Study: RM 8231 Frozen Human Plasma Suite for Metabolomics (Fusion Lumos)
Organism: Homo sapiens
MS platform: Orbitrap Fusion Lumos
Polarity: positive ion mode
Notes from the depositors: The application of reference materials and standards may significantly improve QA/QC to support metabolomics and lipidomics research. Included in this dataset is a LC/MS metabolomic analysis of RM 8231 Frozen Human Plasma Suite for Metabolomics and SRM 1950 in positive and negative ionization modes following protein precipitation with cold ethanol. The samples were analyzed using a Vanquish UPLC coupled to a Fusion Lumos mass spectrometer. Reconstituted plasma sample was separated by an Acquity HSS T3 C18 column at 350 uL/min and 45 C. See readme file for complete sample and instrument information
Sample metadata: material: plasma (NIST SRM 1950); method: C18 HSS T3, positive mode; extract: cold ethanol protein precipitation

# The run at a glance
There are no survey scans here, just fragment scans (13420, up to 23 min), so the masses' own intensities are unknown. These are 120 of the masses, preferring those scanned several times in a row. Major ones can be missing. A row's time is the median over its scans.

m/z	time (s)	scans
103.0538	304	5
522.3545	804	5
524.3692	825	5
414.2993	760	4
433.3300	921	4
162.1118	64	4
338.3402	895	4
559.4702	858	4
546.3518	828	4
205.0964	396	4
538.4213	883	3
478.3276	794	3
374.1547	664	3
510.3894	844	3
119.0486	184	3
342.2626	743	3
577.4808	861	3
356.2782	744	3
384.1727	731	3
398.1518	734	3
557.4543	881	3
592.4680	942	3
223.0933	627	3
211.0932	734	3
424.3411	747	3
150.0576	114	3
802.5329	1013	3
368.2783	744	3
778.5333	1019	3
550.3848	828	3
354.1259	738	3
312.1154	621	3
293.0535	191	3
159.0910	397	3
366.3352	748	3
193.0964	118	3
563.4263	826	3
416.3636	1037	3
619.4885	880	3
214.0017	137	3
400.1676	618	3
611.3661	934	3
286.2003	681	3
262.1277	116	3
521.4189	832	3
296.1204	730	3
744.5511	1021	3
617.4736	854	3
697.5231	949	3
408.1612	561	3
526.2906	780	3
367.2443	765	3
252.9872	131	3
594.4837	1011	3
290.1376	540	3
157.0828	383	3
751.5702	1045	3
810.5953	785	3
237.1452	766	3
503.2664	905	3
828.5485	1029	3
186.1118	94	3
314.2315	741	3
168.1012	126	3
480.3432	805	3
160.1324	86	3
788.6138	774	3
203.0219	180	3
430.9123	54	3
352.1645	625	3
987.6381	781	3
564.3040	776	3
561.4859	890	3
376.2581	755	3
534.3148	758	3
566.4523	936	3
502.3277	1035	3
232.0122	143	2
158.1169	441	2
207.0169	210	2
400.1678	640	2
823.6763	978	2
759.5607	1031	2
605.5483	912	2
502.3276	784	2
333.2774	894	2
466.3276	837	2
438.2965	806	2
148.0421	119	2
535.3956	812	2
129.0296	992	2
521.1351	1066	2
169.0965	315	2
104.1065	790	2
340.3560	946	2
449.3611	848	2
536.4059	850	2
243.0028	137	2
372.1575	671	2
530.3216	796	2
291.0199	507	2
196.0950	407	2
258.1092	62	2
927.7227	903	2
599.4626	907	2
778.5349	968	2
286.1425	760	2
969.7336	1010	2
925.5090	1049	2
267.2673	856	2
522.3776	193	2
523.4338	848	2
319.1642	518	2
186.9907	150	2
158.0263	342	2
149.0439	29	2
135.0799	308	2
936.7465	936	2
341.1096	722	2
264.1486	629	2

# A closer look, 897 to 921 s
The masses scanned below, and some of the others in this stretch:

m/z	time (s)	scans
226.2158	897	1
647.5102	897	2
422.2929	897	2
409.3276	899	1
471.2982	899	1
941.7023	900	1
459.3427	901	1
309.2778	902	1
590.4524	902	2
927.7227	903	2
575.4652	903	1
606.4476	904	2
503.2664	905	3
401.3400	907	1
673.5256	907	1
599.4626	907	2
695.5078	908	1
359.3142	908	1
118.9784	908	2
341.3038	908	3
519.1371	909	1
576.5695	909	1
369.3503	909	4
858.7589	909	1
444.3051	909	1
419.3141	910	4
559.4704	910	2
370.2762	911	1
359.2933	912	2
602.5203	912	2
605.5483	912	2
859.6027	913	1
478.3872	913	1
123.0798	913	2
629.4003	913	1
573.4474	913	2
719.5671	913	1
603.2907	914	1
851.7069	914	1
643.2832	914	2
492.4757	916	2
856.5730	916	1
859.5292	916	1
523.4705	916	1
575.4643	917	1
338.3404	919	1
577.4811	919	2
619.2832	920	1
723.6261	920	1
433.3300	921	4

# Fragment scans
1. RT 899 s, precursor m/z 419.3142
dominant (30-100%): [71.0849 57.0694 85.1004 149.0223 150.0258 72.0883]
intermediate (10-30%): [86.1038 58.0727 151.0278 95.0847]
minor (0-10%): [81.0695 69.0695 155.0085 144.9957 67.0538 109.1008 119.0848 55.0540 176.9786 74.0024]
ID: [M+H]+ of C26H42O4; a weak lead is Diisononyl phthalate, CC(C)CCCCCCOC(=O)c1ccccc1C(=O)OCCCCCCC(C)C or something close to it. (p = 0.69). Likely class: Benzene and substituted derivatives.
Fragment ions:
  m/z 57.0694 C4H9+
  m/z 67.0538 C5H7+
  m/z 69.0695 C5H9+
  m/z 71.0849 C5H11+
  m/z 81.0695 C6H9+
  m/z 85.1004 C6H13+
  m/z 95.0847 C7H11+
  m/z 109.1008 C8H13+
  m/z 119.0848 C9H11+
  m/z 149.0223 C8H5O3+
Possible structures for C26H42O4 [M+H]+ (probability):
  Diisononyl phthalate, CC(C)CCCCCCOC(=O)c1ccccc1C(=O)OCCCCCCC(C)C, p=0.37
  Bis(3,5,5-trimethylhexyl) phthalate, CC(CCOC(=O)c1ccccc1C(=O)OCCC(C)CC(C)(C)C)CC(C)(C)C, p=0.09
  CC(C)CCCCCCCOC(=O)c1ccccc1C(=O)OCCCCCC(C)C, p=0.06
  Dinonyl phthalate, CCCCCCCCCOC(=O)c1ccccc1C(=O)OCCCCCCCCC, p=0.03
  bis(2,6-dimethylheptyl) benzene-1,2-dicarboxylate, CC(C)CCCC(C)COC(=O)c1ccccc1C(=O)OCC(C)CCCC(C)C, p=0.03
  not listed, p=0.42

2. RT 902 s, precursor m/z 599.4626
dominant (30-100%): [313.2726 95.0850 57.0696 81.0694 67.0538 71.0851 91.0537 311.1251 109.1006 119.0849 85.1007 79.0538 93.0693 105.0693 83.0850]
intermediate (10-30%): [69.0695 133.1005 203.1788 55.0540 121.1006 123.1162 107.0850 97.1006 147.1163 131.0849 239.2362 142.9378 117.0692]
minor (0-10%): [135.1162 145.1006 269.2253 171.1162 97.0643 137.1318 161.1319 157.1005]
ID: Ion formula probably C36H64NaO5+.
Fragment ions:
  m/z 55.0540 C4H7+
  m/z 57.0696 C4H9+
  m/z 67.0538 C5H7+
  m/z 69.0695 C5H9+
  m/z 71.0851 C5H11+
  m/z 79.0538 C6H7+
  m/z 81.0694 C6H9+
  m/z 83.0850 C6H11+
  m/z 85.1007 C6H13+
  m/z 91.0537 C7H7+
  m/z 93.0693 C7H9+
  m/z 95.0850 C7H11+
  m/z 97.0643 C6H9O+
  m/z 97.1006 C7H13+
  m/z 105.0693 C8H9+
  m/z 107.0850 C8H11+
  m/z 109.1006 C8H13+
  m/z 117.0692 C9H9+
  m/z 119.0849 C9H11+
  m/z 121.1006 C9H13+
  m/z 123.1162 C9H15+
  m/z 131.0849 C10H11+
  m/z 133.1005 C10H13+
  m/z 135.1162 C10H15+
  m/z 137.1318 C10H17+
  m/z 145.1006 C11H13+
  m/z 147.1163 C11H15+
  m/z 157.1005 C12H13+
  m/z 161.1319 C12H17+
  m/z 171.1162 C13H15+
  m/z 203.1788 C15H23+
  m/z 239.2362 C16H31O+
  m/z 269.2253 C20H29+
  m/z 313.2726 C19H37O3+

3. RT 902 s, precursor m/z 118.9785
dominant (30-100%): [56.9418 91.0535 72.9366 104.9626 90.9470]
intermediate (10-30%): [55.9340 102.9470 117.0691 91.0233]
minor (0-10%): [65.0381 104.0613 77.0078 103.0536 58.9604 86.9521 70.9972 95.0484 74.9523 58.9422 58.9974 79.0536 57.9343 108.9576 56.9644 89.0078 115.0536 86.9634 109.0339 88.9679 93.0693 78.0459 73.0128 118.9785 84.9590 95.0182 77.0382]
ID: Probably not a sample metabolite as such: iron adduct ion, FeC2H7O2+. (p = 0.97)

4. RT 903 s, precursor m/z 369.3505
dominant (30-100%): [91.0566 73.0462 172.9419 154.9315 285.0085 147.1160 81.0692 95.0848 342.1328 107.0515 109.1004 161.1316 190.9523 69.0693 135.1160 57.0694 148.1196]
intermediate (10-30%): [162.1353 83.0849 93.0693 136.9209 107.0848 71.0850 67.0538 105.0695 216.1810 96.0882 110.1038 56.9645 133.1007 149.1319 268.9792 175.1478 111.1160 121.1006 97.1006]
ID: The ion is C27H45+. This scan alone may not settle the call. Some main peaks are unassigned, so the spectrum may be mixed.

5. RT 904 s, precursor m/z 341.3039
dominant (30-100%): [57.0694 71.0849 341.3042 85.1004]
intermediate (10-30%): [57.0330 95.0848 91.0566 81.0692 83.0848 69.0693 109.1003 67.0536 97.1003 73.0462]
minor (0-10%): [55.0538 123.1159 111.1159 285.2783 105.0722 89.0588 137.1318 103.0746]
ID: Probably MG 18:0, C21H42O4, as [M+H-H2O]+. (p = 0.81).
Fragment ions:
  m/z 55.0538 C4H7+
  m/z 57.0330 C3H5O+
  m/z 57.0694 C4H9+
  m/z 67.0536 C5H7+
  m/z 69.0693 C5H9+
  m/z 71.0849 C5H11+
  m/z 81.0692 C6H9+
  m/z 83.0848 C6H11+
  m/z 85.1004 C6H13+
  m/z 95.0848 C7H11+
  m/z 97.1003 C7H13+
  m/z 109.1003 C8H13+
  m/z 111.1159 C8H15+
  m/z 123.1159 C9H15+
  m/z 341.3042 C21H41O3+ precursor

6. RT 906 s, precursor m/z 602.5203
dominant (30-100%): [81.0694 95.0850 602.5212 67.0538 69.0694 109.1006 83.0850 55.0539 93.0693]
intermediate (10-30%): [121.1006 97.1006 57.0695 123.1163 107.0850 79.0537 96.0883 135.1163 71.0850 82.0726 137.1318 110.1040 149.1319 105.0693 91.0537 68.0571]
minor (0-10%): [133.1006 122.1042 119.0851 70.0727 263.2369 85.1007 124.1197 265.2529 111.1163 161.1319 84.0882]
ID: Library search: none. Formula: undetermined. Fragments with one fitting formula: 161.1319 C12H17+, 149.1319 C11H17+, 137.1318 C10H17+, 135.1163 C10H15+, 133.1006 C10H13+, 123.1163 C9H15+, 121.1006 C9H13+, 119.0851 C9H11+, 111.1163 C8H15+, 109.1006 C8H13+, 107.0850 C8H11+, 105.0693 C8H9+, 97.1006 C7H13+, 95.0850 C7H11+, 93.0693 C7H9+, 91.0537 C7H7+, 85.1007 C6H13+, 83.0850 C6H11+, 81.0694 C6H9+, 79.0537 C6H7+, 71.0850 C5H11+, 69.0694 C5H9+, 67.0538 C5H7+, 57.0695 C4H9+, 55.0539 C4H7+.

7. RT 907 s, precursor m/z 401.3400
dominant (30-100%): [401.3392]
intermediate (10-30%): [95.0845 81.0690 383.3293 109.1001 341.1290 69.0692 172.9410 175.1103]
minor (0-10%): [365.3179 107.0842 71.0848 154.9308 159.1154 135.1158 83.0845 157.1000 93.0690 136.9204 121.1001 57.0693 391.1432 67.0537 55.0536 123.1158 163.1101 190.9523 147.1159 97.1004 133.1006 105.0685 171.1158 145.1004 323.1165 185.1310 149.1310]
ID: The ion is C27H45O2+. (p = 1.00). Likely class: Steroids and steroid derivatives.
Fragment ions:
  m/z 55.0536 C4H7+
  m/z 57.0693 C4H9+
  m/z 67.0537 C5H7+
  m/z 69.0692 C5H9+
  m/z 71.0848 C5H11+
  m/z 81.0690 C6H9+
  m/z 83.0845 C6H11+
  m/z 93.0690 C7H9+
  m/z 95.0845 C7H11+
  m/z 97.1004 C7H13+
  m/z 105.0685 C8H9+
  m/z 107.0842 C8H11+
  m/z 109.1001 C8H13+
  m/z 121.1001 C9H13+
  m/z 123.1158 C9H15+
  m/z 133.1006 C10H13+
  m/z 135.1158 C10H15+
  m/z 145.1004 C11H13+
  m/z 147.1159 C11H15+
  m/z 149.1310 C11H17+
  m/z 157.1000 C12H13+
  m/z 159.1154 C12H15+
  m/z 163.1101 C11H15O+
  m/z 171.1158 C13H15+
  m/z 175.1103 C12H15O+
  m/z 185.1310 C14H17+
  m/z 365.3179 C27H41+
  m/z 383.3293 C27H43O+
  m/z 401.3392 C27H45O2+ precursor

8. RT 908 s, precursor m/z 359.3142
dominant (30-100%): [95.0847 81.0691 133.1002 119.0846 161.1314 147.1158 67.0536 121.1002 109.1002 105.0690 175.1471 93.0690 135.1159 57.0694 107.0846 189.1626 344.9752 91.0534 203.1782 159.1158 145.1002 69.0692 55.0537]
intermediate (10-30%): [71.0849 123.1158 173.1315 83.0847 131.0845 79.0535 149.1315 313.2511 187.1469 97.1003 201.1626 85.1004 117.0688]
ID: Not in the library, but it fragments like MG 16:1 offset by +30.0470 = +C2H6. So [M+H]+ of C21H42O4. The formula is firmer than the structure.
Fragment ions:
  m/z 55.0537 C4H7+
  m/z 57.0694 C4H9+
  m/z 67.0536 C5H7+
  m/z 69.0692 C5H9+
  m/z 71.0849 C5H11+
  m/z 79.0535 C6H7+
  m/z 81.0691 C6H9+
  m/z 83.0847 C6H11+
  m/z 85.1004 C6H13+
  m/z 93.0690 C7H9+
  m/z 95.0847 C7H11+
  m/z 97.1003 C7H13+
  m/z 105.0690 C8H9+
  m/z 107.0846 C8H11+
  m/z 109.1002 C8H13+
  m/z 117.0688 C9H9+
  m/z 119.0846 C9H11+
  m/z 121.1002 C9H13+
  m/z 123.1158 C9H15+
  m/z 133.1002 C10H13+
  m/z 135.1159 C10H15+
  m/z 145.1002 C11H13+
  m/z 147.1158 C11H15+
  m/z 149.1315 C11H17+
  m/z 159.1158 C12H15+
  m/z 161.1314 C12H17+
  m/z 173.1315 C13H17+
  m/z 175.1471 C13H19+
  m/z 189.1626 C14H21+

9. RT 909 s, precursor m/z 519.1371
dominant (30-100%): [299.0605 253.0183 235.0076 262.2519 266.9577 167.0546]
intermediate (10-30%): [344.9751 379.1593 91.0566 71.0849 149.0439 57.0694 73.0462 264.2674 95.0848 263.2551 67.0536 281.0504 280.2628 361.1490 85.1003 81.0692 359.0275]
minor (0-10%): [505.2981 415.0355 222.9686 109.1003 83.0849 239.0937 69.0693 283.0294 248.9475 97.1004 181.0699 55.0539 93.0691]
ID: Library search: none. Formula: undetermined. Fragments with one fitting formula: 109.1003 C8H13+, 97.1004 C7H13+, 95.0848 C7H11+, 93.0691 C7H9+, 85.1003 C6H13+, 83.0849 C6H11+, 81.0692 C6H9+, 71.0849 C5H11+, 69.0693 C5H9+, 67.0536 C5H7+, 57.0694 C4H9+, 55.0539 C4H7+.

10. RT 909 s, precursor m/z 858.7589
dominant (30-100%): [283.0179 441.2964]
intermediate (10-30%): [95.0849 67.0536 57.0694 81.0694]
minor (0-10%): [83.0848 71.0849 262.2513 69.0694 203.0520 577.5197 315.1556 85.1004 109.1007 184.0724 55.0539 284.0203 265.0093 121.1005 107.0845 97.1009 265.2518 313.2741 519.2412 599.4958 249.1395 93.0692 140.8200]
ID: Ion formula probably C55H101O6+. What was isolated is the M+1 isotope of that ion. (p = 0.69)

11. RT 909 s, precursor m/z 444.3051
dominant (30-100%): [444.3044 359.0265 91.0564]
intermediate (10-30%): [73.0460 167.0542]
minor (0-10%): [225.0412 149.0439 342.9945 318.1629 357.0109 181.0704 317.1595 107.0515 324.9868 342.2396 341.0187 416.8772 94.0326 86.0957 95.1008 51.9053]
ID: Reads as siloxane background ion. (p = 0.95)

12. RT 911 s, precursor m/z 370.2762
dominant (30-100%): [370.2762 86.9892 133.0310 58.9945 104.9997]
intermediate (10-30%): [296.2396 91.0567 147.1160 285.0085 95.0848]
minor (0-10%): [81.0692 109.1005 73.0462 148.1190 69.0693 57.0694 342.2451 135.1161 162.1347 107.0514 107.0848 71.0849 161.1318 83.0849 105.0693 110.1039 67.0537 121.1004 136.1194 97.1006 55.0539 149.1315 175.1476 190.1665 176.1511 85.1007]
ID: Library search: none. Tentative formulas, best first: C21H40NO2S+, score 0.25. Neutral losses: C2H4 to 342.2451. Fragments with one fitting formula: 161.1318 C12H17+, 147.1160 C11H15+, 135.1161 C10H15+, 121.1004 C9H13+, 109.1005 C8H13+, 107.0848 C8H11+, 105.0693 C8H9+, 97.1006 C7H13+, 95.0848 C7H11+, 83.0849 C6H11+, 81.0692 C6H9+, 71.0849 C5H11+, 69.0693 C5H9+, 67.0537 C5H7+, 57.0694 C4H9+.

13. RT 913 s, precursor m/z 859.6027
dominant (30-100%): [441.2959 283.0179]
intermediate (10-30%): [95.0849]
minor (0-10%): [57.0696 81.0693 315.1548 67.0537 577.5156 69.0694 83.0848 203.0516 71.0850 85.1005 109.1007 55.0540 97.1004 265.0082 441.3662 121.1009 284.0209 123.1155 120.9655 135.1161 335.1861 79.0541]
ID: Ion formula probably C52H84NaO8+. (p = 0.59).
Fragment ions:
  m/z 57.0696 C4H9+
  m/z 67.0537 C5H7+
  m/z 69.0694 C5H9+
  m/z 71.0850 C5H11+
  m/z 81.0693 C6H9+
  m/z 83.0848 C6H11+
  m/z 85.1005 C6H13+
  m/z 95.0849 C7H11+
  m/z 109.1007 C8H13+
  m/z 203.0516 C6H12NaO6+
  m/z 315.1548 C17H24NaO4+
  m/z 577.5156 C37H69O4+

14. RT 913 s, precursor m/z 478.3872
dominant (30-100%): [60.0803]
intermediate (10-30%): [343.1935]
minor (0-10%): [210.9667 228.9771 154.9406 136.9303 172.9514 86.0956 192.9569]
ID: Ion formula probably C29H52NO4+. (p = 0.81).
Fragment ions:
  m/z 60.0803 C3H10N+

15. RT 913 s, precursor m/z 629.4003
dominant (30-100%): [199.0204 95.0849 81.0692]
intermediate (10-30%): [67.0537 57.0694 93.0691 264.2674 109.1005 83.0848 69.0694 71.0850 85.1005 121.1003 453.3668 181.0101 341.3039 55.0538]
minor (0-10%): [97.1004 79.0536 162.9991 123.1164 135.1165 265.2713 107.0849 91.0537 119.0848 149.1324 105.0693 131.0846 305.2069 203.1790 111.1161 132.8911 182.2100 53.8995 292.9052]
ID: Likely formula C35H58O8 ([M+Na]+, ion C35H58NaO8+). (p = 0.87).
Fragment ions:
  m/z 55.0538 C4H7+
  m/z 57.0694 C4H9+
  m/z 67.0537 C5H7+
  m/z 69.0694 C5H9+
  m/z 71.0850 C5H11+
  m/z 79.0536 C6H7+
  m/z 81.0692 C6H9+
  m/z 83.0848 C6H11+
  m/z 85.1005 C6H13+
  m/z 91.0537 C7H7+
  m/z 93.0691 C7H9+
  m/z 95.0849 C7H11+
  m/z 97.1004 C7H13+
  m/z 105.0693 C8H9+
  m/z 107.0849 C8H11+
  m/z 109.1005 C8H13+
  m/z 119.0848 C9H11+
  m/z 121.1003 C9H13+
  m/z 123.1164 C9H15+
  m/z 131.0846 C10H11+
  m/z 135.1165 C10H15+
  m/z 149.1324 C11H17+
  m/z 162.9991 C6H4NaO4+
  m/z 181.0101 C6H6NaO5+
  m/z 199.0204 C6H8NaO6+
  m/z 305.2069 C17H30NaO3+
  m/z 341.3039 C21H41O3+
  m/z 453.3668 C29H50NaO2+

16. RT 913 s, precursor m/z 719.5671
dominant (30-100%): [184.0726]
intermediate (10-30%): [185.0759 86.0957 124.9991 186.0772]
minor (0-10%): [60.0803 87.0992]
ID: Likely formula C39H79N2O7P ([M+H]+, ion C39H80N2O7P+). (p = 0.89).
Fragment ions:
  m/z 86.0957 C5H12N+
  m/z 124.9991 C2H6O4P+
  m/z 184.0726 C5H15NO4P+

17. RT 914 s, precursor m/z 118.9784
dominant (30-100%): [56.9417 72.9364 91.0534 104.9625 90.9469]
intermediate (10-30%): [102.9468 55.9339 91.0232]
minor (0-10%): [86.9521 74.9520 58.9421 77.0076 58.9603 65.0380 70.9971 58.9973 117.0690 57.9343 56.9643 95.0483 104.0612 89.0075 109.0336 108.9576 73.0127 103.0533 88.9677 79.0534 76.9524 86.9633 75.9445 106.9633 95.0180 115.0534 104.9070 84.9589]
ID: Probably not a sample metabolite as such: iron adduct ion, FeC2H7O2+. (p = 0.97)

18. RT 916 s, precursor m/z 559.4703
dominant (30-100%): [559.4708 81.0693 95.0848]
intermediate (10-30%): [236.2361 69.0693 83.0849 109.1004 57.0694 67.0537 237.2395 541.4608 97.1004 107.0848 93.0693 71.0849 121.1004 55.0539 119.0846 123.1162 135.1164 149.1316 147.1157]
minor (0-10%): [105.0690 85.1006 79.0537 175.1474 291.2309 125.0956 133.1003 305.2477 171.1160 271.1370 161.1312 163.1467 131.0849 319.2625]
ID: Ion formula probably C36H63O4+. (p = 0.82).
Fragment ions:
  m/z 55.0539 C4H7+
  m/z 57.0694 C4H9+
  m/z 67.0537 C5H7+
  m/z 69.0693 C5H9+
  m/z 71.0849 C5H11+
  m/z 79.0537 C6H7+
  m/z 81.0693 C6H9+
  m/z 83.0849 C6H11+
  m/z 85.1006 C6H13+
  m/z 93.0693 C7H9+
  m/z 95.0848 C7H11+
  m/z 97.1004 C7H13+
  m/z 105.0690 C8H9+
  m/z 107.0848 C8H11+
  m/z 109.1004 C8H13+
  m/z 119.0846 C9H11+
  m/z 121.1004 C9H13+
  m/z 123.1162 C9H15+
  m/z 125.0956 C8H13O+
  m/z 131.0849 C10H11+
  m/z 133.1003 C10H13+
  m/z 135.1164 C10H15+
  m/z 147.1157 C11H15+
  m/z 149.1316 C11H17+
  m/z 161.1312 C12H17+
  m/z 163.1467 C12H19+
  m/z 171.1160 C13H15+
  m/z 175.1474 C13H19+
  m/z 291.2309 C19H31O2+
  m/z 559.4708 C36H63O4+ precursor

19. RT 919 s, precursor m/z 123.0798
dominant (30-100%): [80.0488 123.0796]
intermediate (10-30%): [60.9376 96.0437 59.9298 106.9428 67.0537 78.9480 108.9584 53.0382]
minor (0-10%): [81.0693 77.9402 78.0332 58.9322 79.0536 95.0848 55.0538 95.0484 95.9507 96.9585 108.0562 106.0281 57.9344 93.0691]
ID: Likely formula C8H10O ([M+H]+, ion C8H11O+).

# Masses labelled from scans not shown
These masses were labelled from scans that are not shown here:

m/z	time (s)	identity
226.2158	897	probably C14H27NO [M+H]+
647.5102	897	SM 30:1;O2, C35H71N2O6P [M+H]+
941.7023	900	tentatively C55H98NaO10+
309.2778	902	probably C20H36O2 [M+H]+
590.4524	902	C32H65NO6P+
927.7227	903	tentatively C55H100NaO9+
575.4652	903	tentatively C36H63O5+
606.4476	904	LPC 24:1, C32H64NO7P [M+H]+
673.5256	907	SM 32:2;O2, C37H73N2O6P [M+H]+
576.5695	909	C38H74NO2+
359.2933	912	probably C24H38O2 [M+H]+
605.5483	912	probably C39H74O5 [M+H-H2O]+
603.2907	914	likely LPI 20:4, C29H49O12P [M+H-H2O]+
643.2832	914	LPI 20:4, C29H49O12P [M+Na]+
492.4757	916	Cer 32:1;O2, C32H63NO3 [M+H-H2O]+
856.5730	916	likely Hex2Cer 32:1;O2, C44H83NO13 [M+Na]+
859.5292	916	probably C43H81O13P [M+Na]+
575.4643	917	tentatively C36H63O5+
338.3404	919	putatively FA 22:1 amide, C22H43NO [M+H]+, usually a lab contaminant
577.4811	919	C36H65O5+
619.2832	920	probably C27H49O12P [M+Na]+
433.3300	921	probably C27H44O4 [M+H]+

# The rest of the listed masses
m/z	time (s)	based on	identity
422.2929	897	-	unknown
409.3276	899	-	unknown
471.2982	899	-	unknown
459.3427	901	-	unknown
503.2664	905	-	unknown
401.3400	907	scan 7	C27H45O2+
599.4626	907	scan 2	tentatively C36H64NaO5+
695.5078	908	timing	probably [M+Na]+ of the molecule that gives 673.5256 (SM 32:2;O2)
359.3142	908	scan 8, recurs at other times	probably C21H42O4 [M+H]+ (perhaps background, or a peak's tail)
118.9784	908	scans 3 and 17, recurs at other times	probably an iron adduct ion (perhaps background, or a peak's tail)
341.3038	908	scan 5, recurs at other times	likely MG 18:0, C21H42O4 [M+H-H2O]+ (perhaps background, or a peak's tail)
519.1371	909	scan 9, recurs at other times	unknown (perhaps background, or a peak's tail)
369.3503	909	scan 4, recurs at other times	probably C27H45+ (the spectrum may be mixed) (perhaps background, or a peak's tail)
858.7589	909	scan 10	perhaps an isotope peak of C55H101O6+
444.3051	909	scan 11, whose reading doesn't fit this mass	unknown
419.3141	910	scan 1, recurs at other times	tentatively Diisononyl phthalate or an isomer, C26H42O4 [M+H]+, usually a lab contaminant (perhaps background, or a peak's tail)
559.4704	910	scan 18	tentatively C36H63O4+
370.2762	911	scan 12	unknown
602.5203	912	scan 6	unknown
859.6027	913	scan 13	tentatively C52H84NaO8+
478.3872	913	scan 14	tentatively C29H52NO4+
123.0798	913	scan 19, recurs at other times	probably C8H10O [M+H]+ (perhaps background, or a peak's tail)
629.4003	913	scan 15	probably C35H58O8 [M+Na]+
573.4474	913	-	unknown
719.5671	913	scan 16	probably C39H79N2O7P [M+H]+
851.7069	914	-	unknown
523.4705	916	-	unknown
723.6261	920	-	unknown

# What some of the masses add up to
- At 907 s, 2 masses probably come from one molecule, SM 32:2;O2 (C37H73N2O6P): 673.5256 [M+H]+ and 695.5078 [M+Na]+.